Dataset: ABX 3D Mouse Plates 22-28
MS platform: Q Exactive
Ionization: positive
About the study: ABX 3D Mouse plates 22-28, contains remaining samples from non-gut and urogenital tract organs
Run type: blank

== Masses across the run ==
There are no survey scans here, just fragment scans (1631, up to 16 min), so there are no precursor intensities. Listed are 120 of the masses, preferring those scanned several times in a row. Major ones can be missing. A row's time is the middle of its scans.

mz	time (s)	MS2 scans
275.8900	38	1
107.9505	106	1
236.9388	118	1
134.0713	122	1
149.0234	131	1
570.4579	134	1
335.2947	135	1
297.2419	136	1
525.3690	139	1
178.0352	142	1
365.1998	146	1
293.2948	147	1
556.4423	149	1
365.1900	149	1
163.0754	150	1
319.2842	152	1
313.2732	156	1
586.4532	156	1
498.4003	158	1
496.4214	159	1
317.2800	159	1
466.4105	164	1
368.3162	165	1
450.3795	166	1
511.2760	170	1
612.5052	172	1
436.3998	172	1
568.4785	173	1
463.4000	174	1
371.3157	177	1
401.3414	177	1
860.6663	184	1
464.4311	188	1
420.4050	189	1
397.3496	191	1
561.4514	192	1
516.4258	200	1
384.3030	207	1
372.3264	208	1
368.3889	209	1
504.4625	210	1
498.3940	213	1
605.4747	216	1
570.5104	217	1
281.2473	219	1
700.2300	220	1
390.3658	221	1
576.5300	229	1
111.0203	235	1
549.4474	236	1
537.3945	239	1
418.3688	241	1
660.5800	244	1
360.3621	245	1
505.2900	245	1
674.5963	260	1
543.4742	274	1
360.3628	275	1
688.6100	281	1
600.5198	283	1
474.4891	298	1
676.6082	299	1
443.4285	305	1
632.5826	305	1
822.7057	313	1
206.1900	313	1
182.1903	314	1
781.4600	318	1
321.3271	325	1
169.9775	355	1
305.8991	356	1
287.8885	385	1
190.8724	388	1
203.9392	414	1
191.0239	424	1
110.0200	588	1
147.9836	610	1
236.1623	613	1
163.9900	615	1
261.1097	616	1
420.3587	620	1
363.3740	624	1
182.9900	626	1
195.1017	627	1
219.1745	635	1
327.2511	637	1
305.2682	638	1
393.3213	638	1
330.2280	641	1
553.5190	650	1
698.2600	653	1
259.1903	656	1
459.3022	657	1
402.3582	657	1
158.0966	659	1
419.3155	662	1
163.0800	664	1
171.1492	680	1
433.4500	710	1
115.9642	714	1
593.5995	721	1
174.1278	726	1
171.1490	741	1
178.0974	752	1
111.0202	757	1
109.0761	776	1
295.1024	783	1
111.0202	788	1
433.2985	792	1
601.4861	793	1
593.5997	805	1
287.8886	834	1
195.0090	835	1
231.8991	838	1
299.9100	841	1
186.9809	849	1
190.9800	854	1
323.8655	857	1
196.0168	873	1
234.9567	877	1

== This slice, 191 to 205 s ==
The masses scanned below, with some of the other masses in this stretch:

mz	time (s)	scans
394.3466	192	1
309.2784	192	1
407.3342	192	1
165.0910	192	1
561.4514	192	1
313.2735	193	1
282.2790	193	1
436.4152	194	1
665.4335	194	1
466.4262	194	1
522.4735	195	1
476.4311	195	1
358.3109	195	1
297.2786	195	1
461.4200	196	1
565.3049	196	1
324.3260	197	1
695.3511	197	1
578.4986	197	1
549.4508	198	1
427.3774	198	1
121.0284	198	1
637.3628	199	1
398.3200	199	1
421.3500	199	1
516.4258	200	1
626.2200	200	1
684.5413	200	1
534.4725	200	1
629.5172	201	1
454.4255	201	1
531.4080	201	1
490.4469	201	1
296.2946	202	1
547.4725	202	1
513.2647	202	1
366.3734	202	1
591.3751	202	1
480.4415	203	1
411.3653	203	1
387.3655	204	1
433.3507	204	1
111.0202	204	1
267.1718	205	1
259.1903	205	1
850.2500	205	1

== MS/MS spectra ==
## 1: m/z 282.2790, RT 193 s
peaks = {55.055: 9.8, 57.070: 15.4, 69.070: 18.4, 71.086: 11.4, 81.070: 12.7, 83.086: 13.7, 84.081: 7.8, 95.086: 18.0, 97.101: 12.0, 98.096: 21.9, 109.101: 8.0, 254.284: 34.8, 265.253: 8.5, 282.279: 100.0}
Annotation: Composition C18H36NO+; not identified further. Confidence 1.00.
Assigned peaks:
55.055 C4H7+
57.070 C4H9+
69.070 C5H9+
71.086 C5H11+
81.070 C6H9+
83.086 C6H11+
84.081 C5H10N+
95.086 C7H11+
97.101 C7H13+
98.096 C6H12N+
109.101 C8H13+
254.284 C17H36N+ loss of CO
265.253 C18H33O+ loss of NH3
282.279 C18H36NO+ precursor

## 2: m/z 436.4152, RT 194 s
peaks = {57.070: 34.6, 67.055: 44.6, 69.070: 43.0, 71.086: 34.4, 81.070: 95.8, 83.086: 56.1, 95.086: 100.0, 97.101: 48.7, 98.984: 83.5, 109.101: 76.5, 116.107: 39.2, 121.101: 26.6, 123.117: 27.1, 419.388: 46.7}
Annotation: A weak lead: FA 28:2;O amide, C28H53NO2, [M+H]+. Confidence 0.51.
Assigned peaks:
57.070 C4H9+
67.055 C5H7+
69.070 C5H9+
71.086 C5H11+
81.070 C6H9+
83.086 C6H11+
95.086 C7H11+
97.101 C7H13+
109.101 C8H13+
116.107 C6H14NO+
121.101 C9H13+
123.117 C9H15+
419.388 C28H51O2+ loss of NH3

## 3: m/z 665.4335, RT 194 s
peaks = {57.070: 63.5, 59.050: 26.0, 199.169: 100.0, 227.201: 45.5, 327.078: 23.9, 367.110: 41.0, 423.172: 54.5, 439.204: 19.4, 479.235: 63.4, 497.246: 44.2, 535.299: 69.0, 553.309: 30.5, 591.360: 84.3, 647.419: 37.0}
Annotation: Low-mass fragments fit 59.050 C3H7O+, 57.070 C4H9+. Tentative formulas, best first: C41H62O5P+ 0.18. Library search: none.

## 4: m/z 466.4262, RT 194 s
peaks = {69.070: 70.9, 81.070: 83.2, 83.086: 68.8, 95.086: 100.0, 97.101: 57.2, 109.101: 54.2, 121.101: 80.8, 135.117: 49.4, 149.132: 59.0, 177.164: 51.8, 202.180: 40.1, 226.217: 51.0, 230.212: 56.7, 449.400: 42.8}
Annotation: Best ion formula, uncertain: C29H56NO3+. Confidence 0.82.
Assigned peaks:
69.070 C5H9+
81.070 C6H9+
83.086 C6H11+
95.086 C7H11+
97.101 C7H13+
109.101 C8H13+
121.101 C9H13+
135.117 C10H15+
149.132 C11H17+
177.164 C13H21+
202.180 C11H24NO2+
226.217 C14H28NO+
230.212 C13H28NO2+
449.400 C29H53O3+ loss of NH3

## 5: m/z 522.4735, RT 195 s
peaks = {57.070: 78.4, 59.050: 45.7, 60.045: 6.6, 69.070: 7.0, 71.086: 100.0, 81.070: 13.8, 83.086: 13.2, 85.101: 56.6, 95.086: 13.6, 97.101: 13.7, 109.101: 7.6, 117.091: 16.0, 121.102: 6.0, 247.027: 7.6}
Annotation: C29H64NO6+; most likely C29H60O6 as [M+NH4]+. No structure assigned. Confidence 0.92. Likely class: Organooxygen compounds.
Assigned peaks:
57.070 C4H9+
59.050 C3H7O+
69.070 C5H9+
71.086 C5H11+
81.070 C6H9+
83.086 C6H11+
85.101 C6H13+
95.086 C7H11+
97.101 C7H13+
109.101 C8H13+
117.091 C6H13O2+
121.102 C9H13+
Structure candidates for C29H60O6 [M+NH4]+, most likely first:
15% CCCCCCCCCCCCCCOCC(C)OCC(C)OCC(C)OCC(C)OCC(C)O (in silico)
85% something else

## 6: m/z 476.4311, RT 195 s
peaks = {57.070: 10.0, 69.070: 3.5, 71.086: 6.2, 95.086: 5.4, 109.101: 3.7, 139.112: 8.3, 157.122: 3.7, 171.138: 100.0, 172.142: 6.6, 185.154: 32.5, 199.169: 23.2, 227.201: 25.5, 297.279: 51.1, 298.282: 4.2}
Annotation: Tentative formulas, best first: C27H58NO5+ 0.56. If right, neutral C27H54O5, [M+NH4]+. If C27H58NO5+: fragment formulas: 227.201 C14H27O2+, 199.169 C12H23O2+, 185.154 C11H21O2+, 171.138 C10H19O2+, 139.112 C9H15O+, 95.086 C7H11+, 71.086 C5H11+, 57.070 C4H9+. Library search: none.

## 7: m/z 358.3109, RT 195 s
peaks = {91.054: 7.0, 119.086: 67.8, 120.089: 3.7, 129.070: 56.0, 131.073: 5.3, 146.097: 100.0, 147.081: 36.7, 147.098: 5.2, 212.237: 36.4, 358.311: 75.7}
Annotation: Best ion formula, uncertain: C24H40NO+. Confidence 0.51.
Assigned peaks:
91.054 C7H7+
119.086 C9H11+
129.070 C10H9+
146.097 C10H12N+
147.081 C10H11O+
212.237 C14H30N+
358.311 C24H40NO+ precursor

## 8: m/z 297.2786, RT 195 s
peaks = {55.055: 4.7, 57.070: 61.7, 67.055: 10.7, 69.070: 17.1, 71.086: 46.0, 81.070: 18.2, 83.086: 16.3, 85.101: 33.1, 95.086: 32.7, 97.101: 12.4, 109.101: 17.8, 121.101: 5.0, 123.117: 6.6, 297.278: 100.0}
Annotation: Composition C19H37O2+; not identified further. Confidence 1.00.
Assigned peaks:
55.055 C4H7+
57.070 C4H9+
67.055 C5H7+
69.070 C5H9+
71.086 C5H11+
81.070 C6H9+
83.086 C6H11+
85.101 C6H13+
95.086 C7H11+
97.101 C7H13+
109.101 C8H13+
121.101 C9H13+
123.117 C9H15+
297.278 C19H37O2+ precursor

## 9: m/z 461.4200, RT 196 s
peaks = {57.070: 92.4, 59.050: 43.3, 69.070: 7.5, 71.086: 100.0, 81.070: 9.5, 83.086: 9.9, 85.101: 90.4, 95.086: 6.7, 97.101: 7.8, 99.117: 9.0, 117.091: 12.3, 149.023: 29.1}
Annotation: Best ion formula, uncertain: C27H57O5+. Confidence 0.69.
Assigned peaks:
57.070 C4H9+
59.050 C3H7O+
69.070 C5H9+
71.086 C5H11+
81.070 C6H9+
83.086 C6H11+
85.101 C6H13+
95.086 C7H11+
97.101 C7H13+
99.117 C7H15+
117.091 C6H13O2+
Structure candidates for C27H56O5 [M+H]+, most likely first:
15% CCCCCCCCCCCCCCCOCC(C)OCC(C)OCC(C)OCC(C)O (in silico)
85% something else

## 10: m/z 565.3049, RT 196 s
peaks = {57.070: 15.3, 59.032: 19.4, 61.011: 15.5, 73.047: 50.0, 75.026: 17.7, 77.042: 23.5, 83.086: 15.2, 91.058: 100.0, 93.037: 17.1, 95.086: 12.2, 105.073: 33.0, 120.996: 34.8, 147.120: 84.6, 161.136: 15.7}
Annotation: Low-mass fragments fit 95.086 C7H11+, 83.086 C6H11+, 57.070 C4H9+. Formula: undetermined. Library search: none.

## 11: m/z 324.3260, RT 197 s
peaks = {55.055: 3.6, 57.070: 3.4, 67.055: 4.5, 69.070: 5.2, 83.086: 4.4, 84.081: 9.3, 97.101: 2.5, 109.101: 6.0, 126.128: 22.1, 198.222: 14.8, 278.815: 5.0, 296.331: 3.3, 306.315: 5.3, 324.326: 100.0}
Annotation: Best ion formula, uncertain: C21H42NO+. Confidence 0.90.
Assigned peaks:
55.055 C4H7+
57.070 C4H9+
67.055 C5H7+
69.070 C5H9+
83.086 C6H11+
84.081 C5H10N+
97.101 C7H13+
109.101 C8H13+
126.128 C8H16N+
198.222 C13H28N+
296.331 C20H42N+ loss of CO
306.315 C21H40N+ loss of H2O
324.326 C21H42NO+ precursor

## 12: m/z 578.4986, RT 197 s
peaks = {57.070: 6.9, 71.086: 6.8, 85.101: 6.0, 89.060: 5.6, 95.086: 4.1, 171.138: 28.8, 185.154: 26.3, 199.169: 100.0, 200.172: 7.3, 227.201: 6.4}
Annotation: C32H68NO7+; most likely C32H64O7 as [M+NH4]+. No structure assigned. Confidence 0.94. Likely class: Fatty Acyls.
Assigned peaks:
57.070 C4H9+
71.086 C5H11+
85.101 C6H13+
95.086 C7H11+
171.138 C10H19O2+
185.154 C11H21O2+
199.169 C12H23O2+
227.201 C14H27O2+
Structure candidates for C32H64O7 [M+NH4]+, most likely first:
24% CCCCCCCCCCCCCOCCOCCOCCOCCOCCOC(=O)CCCCCCCC
9% CCCCCCCCCCCCOCCOCCOCCOCCOCCOC(=O)CCCCCCCCC
67% something else

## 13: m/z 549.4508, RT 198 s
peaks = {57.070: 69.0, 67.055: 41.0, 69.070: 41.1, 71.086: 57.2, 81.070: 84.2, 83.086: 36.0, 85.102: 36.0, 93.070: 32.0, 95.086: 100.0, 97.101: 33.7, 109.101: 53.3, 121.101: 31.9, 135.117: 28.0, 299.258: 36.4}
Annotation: Precursor ion composition C34H61O5+; no structure assigned.
Assigned peaks:
57.070 C4H9+
67.055 C5H7+
69.070 C5H9+
71.086 C5H11+
81.070 C6H9+
83.086 C6H11+
85.102 C6H13+
93.070 C7H9+
95.086 C7H11+
97.101 C7H13+
109.101 C8H13+
121.101 C9H13+
135.117 C10H15+
299.258 C18H35O3+

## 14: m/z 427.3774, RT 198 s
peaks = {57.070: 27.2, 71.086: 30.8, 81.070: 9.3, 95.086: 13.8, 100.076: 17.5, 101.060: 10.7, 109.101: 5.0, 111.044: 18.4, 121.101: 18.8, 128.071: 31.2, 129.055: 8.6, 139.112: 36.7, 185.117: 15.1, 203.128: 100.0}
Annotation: C26H51O4+; most likely C26H50O4 as [M+H]+. No structure assigned. Confidence 0.94. Likely class: Fatty Acyls.
Assigned peaks:
57.070 C4H9+
71.086 C5H11+
81.070 C6H9+
95.086 C7H11+
101.060 C5H9O2+
109.101 C8H13+
111.044 C6H7O2+
121.101 C9H13+
129.055 C6H9O3+
139.112 C9H15O+
185.117 C10H17O3+
203.128 C10H19O4+
Structure candidates for C26H50O4 [M+H]+, most likely first:
11% bis (2ethylhexyl) sebacate, CCCCC(CC)COC(=O)CCCCCCCCC(=O)OCC(CC)CCCC
8% Dioctyl sebacate, CCCCCCCCOC(=O)CCCCCCCCC(=O)OCCCCCCCC
81% something else

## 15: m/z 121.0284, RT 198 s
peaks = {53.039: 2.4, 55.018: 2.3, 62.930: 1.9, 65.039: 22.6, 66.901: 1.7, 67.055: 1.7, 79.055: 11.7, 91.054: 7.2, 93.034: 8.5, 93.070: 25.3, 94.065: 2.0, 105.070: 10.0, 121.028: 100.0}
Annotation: Composition C7H5O2+; not identified further.

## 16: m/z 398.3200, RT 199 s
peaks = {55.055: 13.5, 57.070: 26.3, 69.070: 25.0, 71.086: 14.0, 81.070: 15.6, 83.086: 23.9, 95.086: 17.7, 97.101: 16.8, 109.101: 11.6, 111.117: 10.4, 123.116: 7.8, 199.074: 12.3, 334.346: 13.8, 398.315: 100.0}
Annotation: Low-mass fragments fit 123.116 C9H15+, 111.117 C8H15+, 109.101 C8H13+, 97.101 C7H13+, 95.086 C7H11+, 83.086 C6H11+, 81.070 C6H9+, 71.086 C5H11+, 69.070 C5H9+, 57.070 C4H9+, 55.055 C4H7+. Formula: undetermined. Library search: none.

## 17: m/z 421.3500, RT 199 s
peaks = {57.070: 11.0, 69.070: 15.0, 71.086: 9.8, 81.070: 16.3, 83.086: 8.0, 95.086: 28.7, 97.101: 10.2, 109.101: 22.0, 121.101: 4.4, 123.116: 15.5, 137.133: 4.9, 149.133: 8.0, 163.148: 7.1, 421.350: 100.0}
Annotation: Tentative formulas, best first: C27H49OS+ 0.54. If C27H49OS+: assigned product ions: 163.148 C12H19+, 149.133 C11H17+, 137.133 C10H17+, 123.116 C9H15+, 121.101 C9H13+, 109.101 C8H13+, 97.101 C7H13+, 95.086 C7H11+, 83.086 C6H11+, 81.070 C6H9+, 71.086 C5H11+, 69.070 C5H9+, 57.070 C4H9+. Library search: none.

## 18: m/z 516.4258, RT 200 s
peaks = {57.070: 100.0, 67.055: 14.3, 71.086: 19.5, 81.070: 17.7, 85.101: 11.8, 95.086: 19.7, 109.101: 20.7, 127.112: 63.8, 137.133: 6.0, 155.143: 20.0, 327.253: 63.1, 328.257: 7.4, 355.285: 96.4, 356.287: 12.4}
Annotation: C29H58NO6+; most likely C29H54O6 as [M+NH4]+. No structure assigned. Confidence 0.98. Likely class: Glycerolipids.
Assigned peaks:
57.070 C4H9+
67.055 C5H7+
71.086 C5H11+
81.070 C6H9+
85.101 C6H13+
95.086 C7H11+
109.101 C8H13+
127.112 C8H15O+
137.133 C10H17+
155.143 C10H19O+
327.253 C19H35O4+
355.285 C21H39O4+

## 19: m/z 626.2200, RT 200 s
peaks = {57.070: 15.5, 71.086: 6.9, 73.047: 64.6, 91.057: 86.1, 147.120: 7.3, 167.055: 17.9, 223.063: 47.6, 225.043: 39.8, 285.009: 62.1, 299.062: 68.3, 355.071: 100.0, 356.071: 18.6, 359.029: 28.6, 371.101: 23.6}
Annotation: Likely siloxane background ion. Confidence 0.95.

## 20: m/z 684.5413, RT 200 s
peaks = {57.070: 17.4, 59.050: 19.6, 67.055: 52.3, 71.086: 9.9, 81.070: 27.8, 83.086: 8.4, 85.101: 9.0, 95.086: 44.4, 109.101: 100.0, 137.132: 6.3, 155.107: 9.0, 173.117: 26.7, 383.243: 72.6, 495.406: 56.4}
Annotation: Best ion formula, uncertain: C39H74NO8+.
Assigned peaks:
57.070 C4H9+
59.050 C3H7O+
67.055 C5H7+
71.086 C5H11+
81.070 C6H9+
83.086 C6H11+
85.101 C6H13+
95.086 C7H11+
109.101 C8H13+
137.132 C10H17+
155.107 C9H15O2+
173.117 C9H17O3+
383.243 C21H35O6+
495.406 C30H55O5+

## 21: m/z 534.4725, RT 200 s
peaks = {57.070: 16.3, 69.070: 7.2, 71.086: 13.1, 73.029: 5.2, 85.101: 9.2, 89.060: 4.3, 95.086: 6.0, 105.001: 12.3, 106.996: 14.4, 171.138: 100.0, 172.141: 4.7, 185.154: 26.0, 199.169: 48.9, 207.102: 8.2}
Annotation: Tentative formulas, best first: C30H64NO6+ 0.61. If right, neutral C30H60O6, [M+NH4]+. If C30H64NO6+: assigned product ions: 199.169 C12H23O2+, 185.154 C11H21O2+, 171.138 C10H19O2+, 95.086 C7H11+, 85.101 C6H13+, 73.029 C3H5O2+, 71.086 C5H11+, 69.070 C5H9+, 57.070 C4H9+. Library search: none.

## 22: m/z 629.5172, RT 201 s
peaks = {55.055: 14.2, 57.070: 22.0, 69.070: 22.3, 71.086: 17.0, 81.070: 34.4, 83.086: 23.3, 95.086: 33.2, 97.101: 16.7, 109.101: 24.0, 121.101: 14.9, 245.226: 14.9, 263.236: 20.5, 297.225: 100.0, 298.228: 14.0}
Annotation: Low-mass fragments fit 121.101 C9H13+, 109.101 C8H13+, 97.101 C7H13+, 95.086 C7H11+, 83.086 C6H11+, 81.070 C6H9+, 71.086 C5H11+, 69.070 C5H9+, 57.070 C4H9+, 55.055 C4H7+. Tentative formulas, best first: C37H73O5S+ 0.11. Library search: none.

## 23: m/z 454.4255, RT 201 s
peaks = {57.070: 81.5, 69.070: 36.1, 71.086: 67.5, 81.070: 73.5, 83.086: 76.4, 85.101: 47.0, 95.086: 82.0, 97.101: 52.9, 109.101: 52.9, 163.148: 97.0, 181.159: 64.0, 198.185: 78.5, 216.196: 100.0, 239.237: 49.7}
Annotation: C28H56NO3+; most likely C28H55NO3 as [M+H]+. No structure assigned. Confidence 0.85.
Assigned peaks:
57.070 C4H9+
69.070 C5H9+
71.086 C5H11+
81.070 C6H9+
83.086 C6H11+
85.101 C6H13+
95.086 C7H11+
97.101 C7H13+
109.101 C8H13+
163.148 C12H19+
181.159 C12H21O+
198.185 C12H24NO+
216.196 C12H26NO2+
239.237 C16H31O+

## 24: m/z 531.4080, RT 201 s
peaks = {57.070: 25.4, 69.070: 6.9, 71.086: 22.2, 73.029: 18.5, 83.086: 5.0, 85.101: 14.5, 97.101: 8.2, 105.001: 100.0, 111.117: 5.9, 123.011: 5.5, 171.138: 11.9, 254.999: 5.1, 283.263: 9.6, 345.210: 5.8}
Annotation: Likely CCCCCCCCCCCCOC(=O)CCSCCC(=O)OCCCCCCC(O)CCCCC or a close isomer (C30H58O5S, [M+H]+). Confidence 0.86. Likely class: Carboxylic acids and derivatives.
Assigned peaks:
57.070 C4H9+
69.070 C5H9+
71.086 C5H11+
73.029 C3H5O2+
83.086 C6H11+
85.101 C6H13+
97.101 C7H13+
105.001 C3H5O2S+
111.117 C8H15+
123.011 C3H7O3S+
171.138 C10H19O2+
283.263 C18H35O2+
345.210 C18H33O4S+

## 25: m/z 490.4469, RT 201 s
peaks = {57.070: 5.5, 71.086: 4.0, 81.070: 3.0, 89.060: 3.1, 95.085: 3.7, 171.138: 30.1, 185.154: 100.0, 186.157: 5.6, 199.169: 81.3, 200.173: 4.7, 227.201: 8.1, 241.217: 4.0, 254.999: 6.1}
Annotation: Tentative formulas, best first: C28H60NO5+ 0.63. If right, neutral C28H56O5, [M+NH4]+. If C28H60NO5+: assigned product ions: 241.217 C15H29O2+, 227.201 C14H27O2+, 199.169 C12H23O2+, 185.154 C11H21O2+, 171.138 C10H19O2+, 71.086 C5H11+, 57.070 C4H9+. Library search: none.

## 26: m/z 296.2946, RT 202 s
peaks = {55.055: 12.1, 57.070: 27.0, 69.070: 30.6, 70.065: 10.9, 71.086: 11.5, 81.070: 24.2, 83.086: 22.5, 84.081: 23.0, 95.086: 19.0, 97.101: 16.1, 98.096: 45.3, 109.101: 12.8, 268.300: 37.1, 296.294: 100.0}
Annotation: Composition C19H38NO+; not identified further. Confidence 0.97.
Assigned peaks:
55.055 C4H7+
57.070 C4H9+
69.070 C5H9+
70.065 C4H8N+
71.086 C5H11+
81.070 C6H9+
83.086 C6H11+
84.081 C5H10N+
95.086 C7H11+
97.101 C7H13+
98.096 C6H12N+
109.101 C8H13+
268.300 C18H38N+ loss of CO
296.294 C19H38NO+ precursor

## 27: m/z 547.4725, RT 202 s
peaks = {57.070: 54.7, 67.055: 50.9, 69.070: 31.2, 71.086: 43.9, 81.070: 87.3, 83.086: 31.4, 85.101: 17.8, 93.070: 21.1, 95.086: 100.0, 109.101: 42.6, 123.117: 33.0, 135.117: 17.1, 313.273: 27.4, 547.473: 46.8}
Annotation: C35H63O4+; most likely C35H64O5 as [M+H-H2O]+. No structure assigned. Confidence 0.91. Likely class: Glycerolipids.
Assigned peaks:
57.070 C4H9+
67.055 C5H7+
69.070 C5H9+
71.086 C5H11+
81.070 C6H9+
83.086 C6H11+
85.101 C6H13+
93.070 C7H9+
95.086 C7H11+
109.101 C8H13+
123.117 C9H15+
135.117 C10H15+
313.273 C19H37O3+
547.473 C35H63O4+ precursor

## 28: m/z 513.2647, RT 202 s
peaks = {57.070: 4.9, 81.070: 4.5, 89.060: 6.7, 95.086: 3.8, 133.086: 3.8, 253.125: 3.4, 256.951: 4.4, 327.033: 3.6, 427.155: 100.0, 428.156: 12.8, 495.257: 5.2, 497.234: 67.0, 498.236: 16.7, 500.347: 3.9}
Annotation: Best ion formula, uncertain: C34H33N4O+. Confidence 0.57.
Assigned peaks:
57.070 C4H9+
81.070 C6H9+
427.155 C28H19N4O+ loss of C6H14
497.234 C33H29N4O+ loss of CH4

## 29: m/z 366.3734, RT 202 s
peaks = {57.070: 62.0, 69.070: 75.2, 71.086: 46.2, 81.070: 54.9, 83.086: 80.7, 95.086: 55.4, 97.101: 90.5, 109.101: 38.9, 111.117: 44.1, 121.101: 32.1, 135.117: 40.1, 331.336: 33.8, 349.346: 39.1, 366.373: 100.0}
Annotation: C24H48NO+; most likely C24H47NO as [M+H]+. No structure assigned. Confidence 0.95. Likely class: Fatty Acyls.
Assigned peaks:
57.070 C4H9+
69.070 C5H9+
71.086 C5H11+
81.070 C6H9+
83.086 C6H11+
95.086 C7H11+
97.101 C7H13+
109.101 C8H13+
111.117 C8H15+
121.101 C9H13+
135.117 C10H15+
331.336 C24H43+ loss of H2O + NH3
349.346 C24H45O+ loss of NH3
366.373 C24H48NO+ precursor

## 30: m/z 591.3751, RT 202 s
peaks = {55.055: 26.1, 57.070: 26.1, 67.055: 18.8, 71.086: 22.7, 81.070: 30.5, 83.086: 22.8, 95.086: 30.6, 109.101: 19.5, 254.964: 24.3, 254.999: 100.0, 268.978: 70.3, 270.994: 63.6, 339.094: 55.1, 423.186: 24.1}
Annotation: Low-mass fragments fit 109.101 C8H13+, 95.086 C7H11+, 83.086 C6H11+, 81.070 C6H9+, 71.086 C5H11+, 67.055 C5H7+, 57.070 C4H9+, 55.055 C4H7+. Formula: undetermined. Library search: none.

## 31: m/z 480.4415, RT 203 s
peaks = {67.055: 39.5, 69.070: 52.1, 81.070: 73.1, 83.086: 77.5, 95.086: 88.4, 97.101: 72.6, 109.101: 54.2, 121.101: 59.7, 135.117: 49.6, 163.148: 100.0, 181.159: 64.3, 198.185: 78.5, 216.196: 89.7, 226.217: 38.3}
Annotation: Best ion formula, uncertain: C30H58NO3+. Confidence 0.78.
Assigned peaks:
67.055 C5H7+
69.070 C5H9+
81.070 C6H9+
83.086 C6H11+
95.086 C7H11+
97.101 C7H13+
109.101 C8H13+
121.101 C9H13+
135.117 C10H15+
163.148 C12H19+
181.159 C12H21O+
198.185 C12H24NO+
216.196 C12H26NO2+
226.217 C14H28NO+

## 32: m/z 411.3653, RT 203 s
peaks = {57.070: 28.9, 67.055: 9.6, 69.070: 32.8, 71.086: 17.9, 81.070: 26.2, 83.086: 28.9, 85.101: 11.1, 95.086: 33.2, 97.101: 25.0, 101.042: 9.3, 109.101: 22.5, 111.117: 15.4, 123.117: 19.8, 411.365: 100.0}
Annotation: Tentative formulas, best first: C26H51OS+ 0.64. If C26H51OS+: fragment formulas: 123.117 C9H15+, 111.117 C8H15+, 109.101 C8H13+, 101.042 C5H9S+, 97.101 C7H13+, 95.086 C7H11+, 85.101 C6H13+, 83.086 C6H11+, 81.070 C6H9+, 71.086 C5H11+, 69.070 C5H9+, 67.055 C5H7+, 57.070 C4H9+. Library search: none.

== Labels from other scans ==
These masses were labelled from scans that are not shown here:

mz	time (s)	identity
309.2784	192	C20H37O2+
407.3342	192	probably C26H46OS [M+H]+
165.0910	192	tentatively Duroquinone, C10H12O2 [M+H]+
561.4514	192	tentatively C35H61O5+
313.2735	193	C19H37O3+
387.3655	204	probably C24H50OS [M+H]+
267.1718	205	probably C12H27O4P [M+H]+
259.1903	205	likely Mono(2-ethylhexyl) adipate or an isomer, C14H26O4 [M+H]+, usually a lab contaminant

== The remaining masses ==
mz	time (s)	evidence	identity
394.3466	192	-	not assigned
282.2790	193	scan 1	C18H36NO+
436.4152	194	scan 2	tentatively FA 28:2;O amide, C28H53NO2 [M+H]+
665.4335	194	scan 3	not assigned
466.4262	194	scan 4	tentatively C29H56NO3+
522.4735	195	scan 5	probably C29H60O6 [M+NH4]+
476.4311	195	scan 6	not assigned
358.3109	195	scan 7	tentatively C24H40NO+
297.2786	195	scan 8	C19H37O2+
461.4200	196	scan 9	tentatively C27H57O5+
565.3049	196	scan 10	not assigned
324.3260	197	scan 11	tentatively C21H42NO+
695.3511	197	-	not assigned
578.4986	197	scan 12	probably C32H64O7 [M+NH4]+
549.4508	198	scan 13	C34H61O5+
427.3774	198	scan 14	probably C26H50O4 [M+H]+
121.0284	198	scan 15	probably C7H5O2+
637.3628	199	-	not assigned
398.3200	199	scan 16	not assigned
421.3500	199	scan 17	not assigned
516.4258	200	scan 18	probably C29H54O6 [M+NH4]+
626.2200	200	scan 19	probably a siloxane background ion
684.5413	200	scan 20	tentatively C39H74NO8+
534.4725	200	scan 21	not assigned
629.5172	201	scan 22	not assigned
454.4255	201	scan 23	probably C28H55NO3 [M+H]+
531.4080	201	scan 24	likely CCCCCCCCCCCCOC(=O)CCSCCC(=O)OCCCCCCC(O)CCCCC or an isomer, C30H58O5S [M+H]+, usually a lab contaminant
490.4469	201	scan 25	not assigned
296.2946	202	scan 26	C19H38NO+
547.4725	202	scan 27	probably C35H64O5 [M+H-H2O]+
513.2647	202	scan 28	tentatively C34H33N4O+
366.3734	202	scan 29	probably C24H47NO [M+H]+
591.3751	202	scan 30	not assigned
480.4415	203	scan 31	tentatively C30H58NO3+
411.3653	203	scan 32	not assigned
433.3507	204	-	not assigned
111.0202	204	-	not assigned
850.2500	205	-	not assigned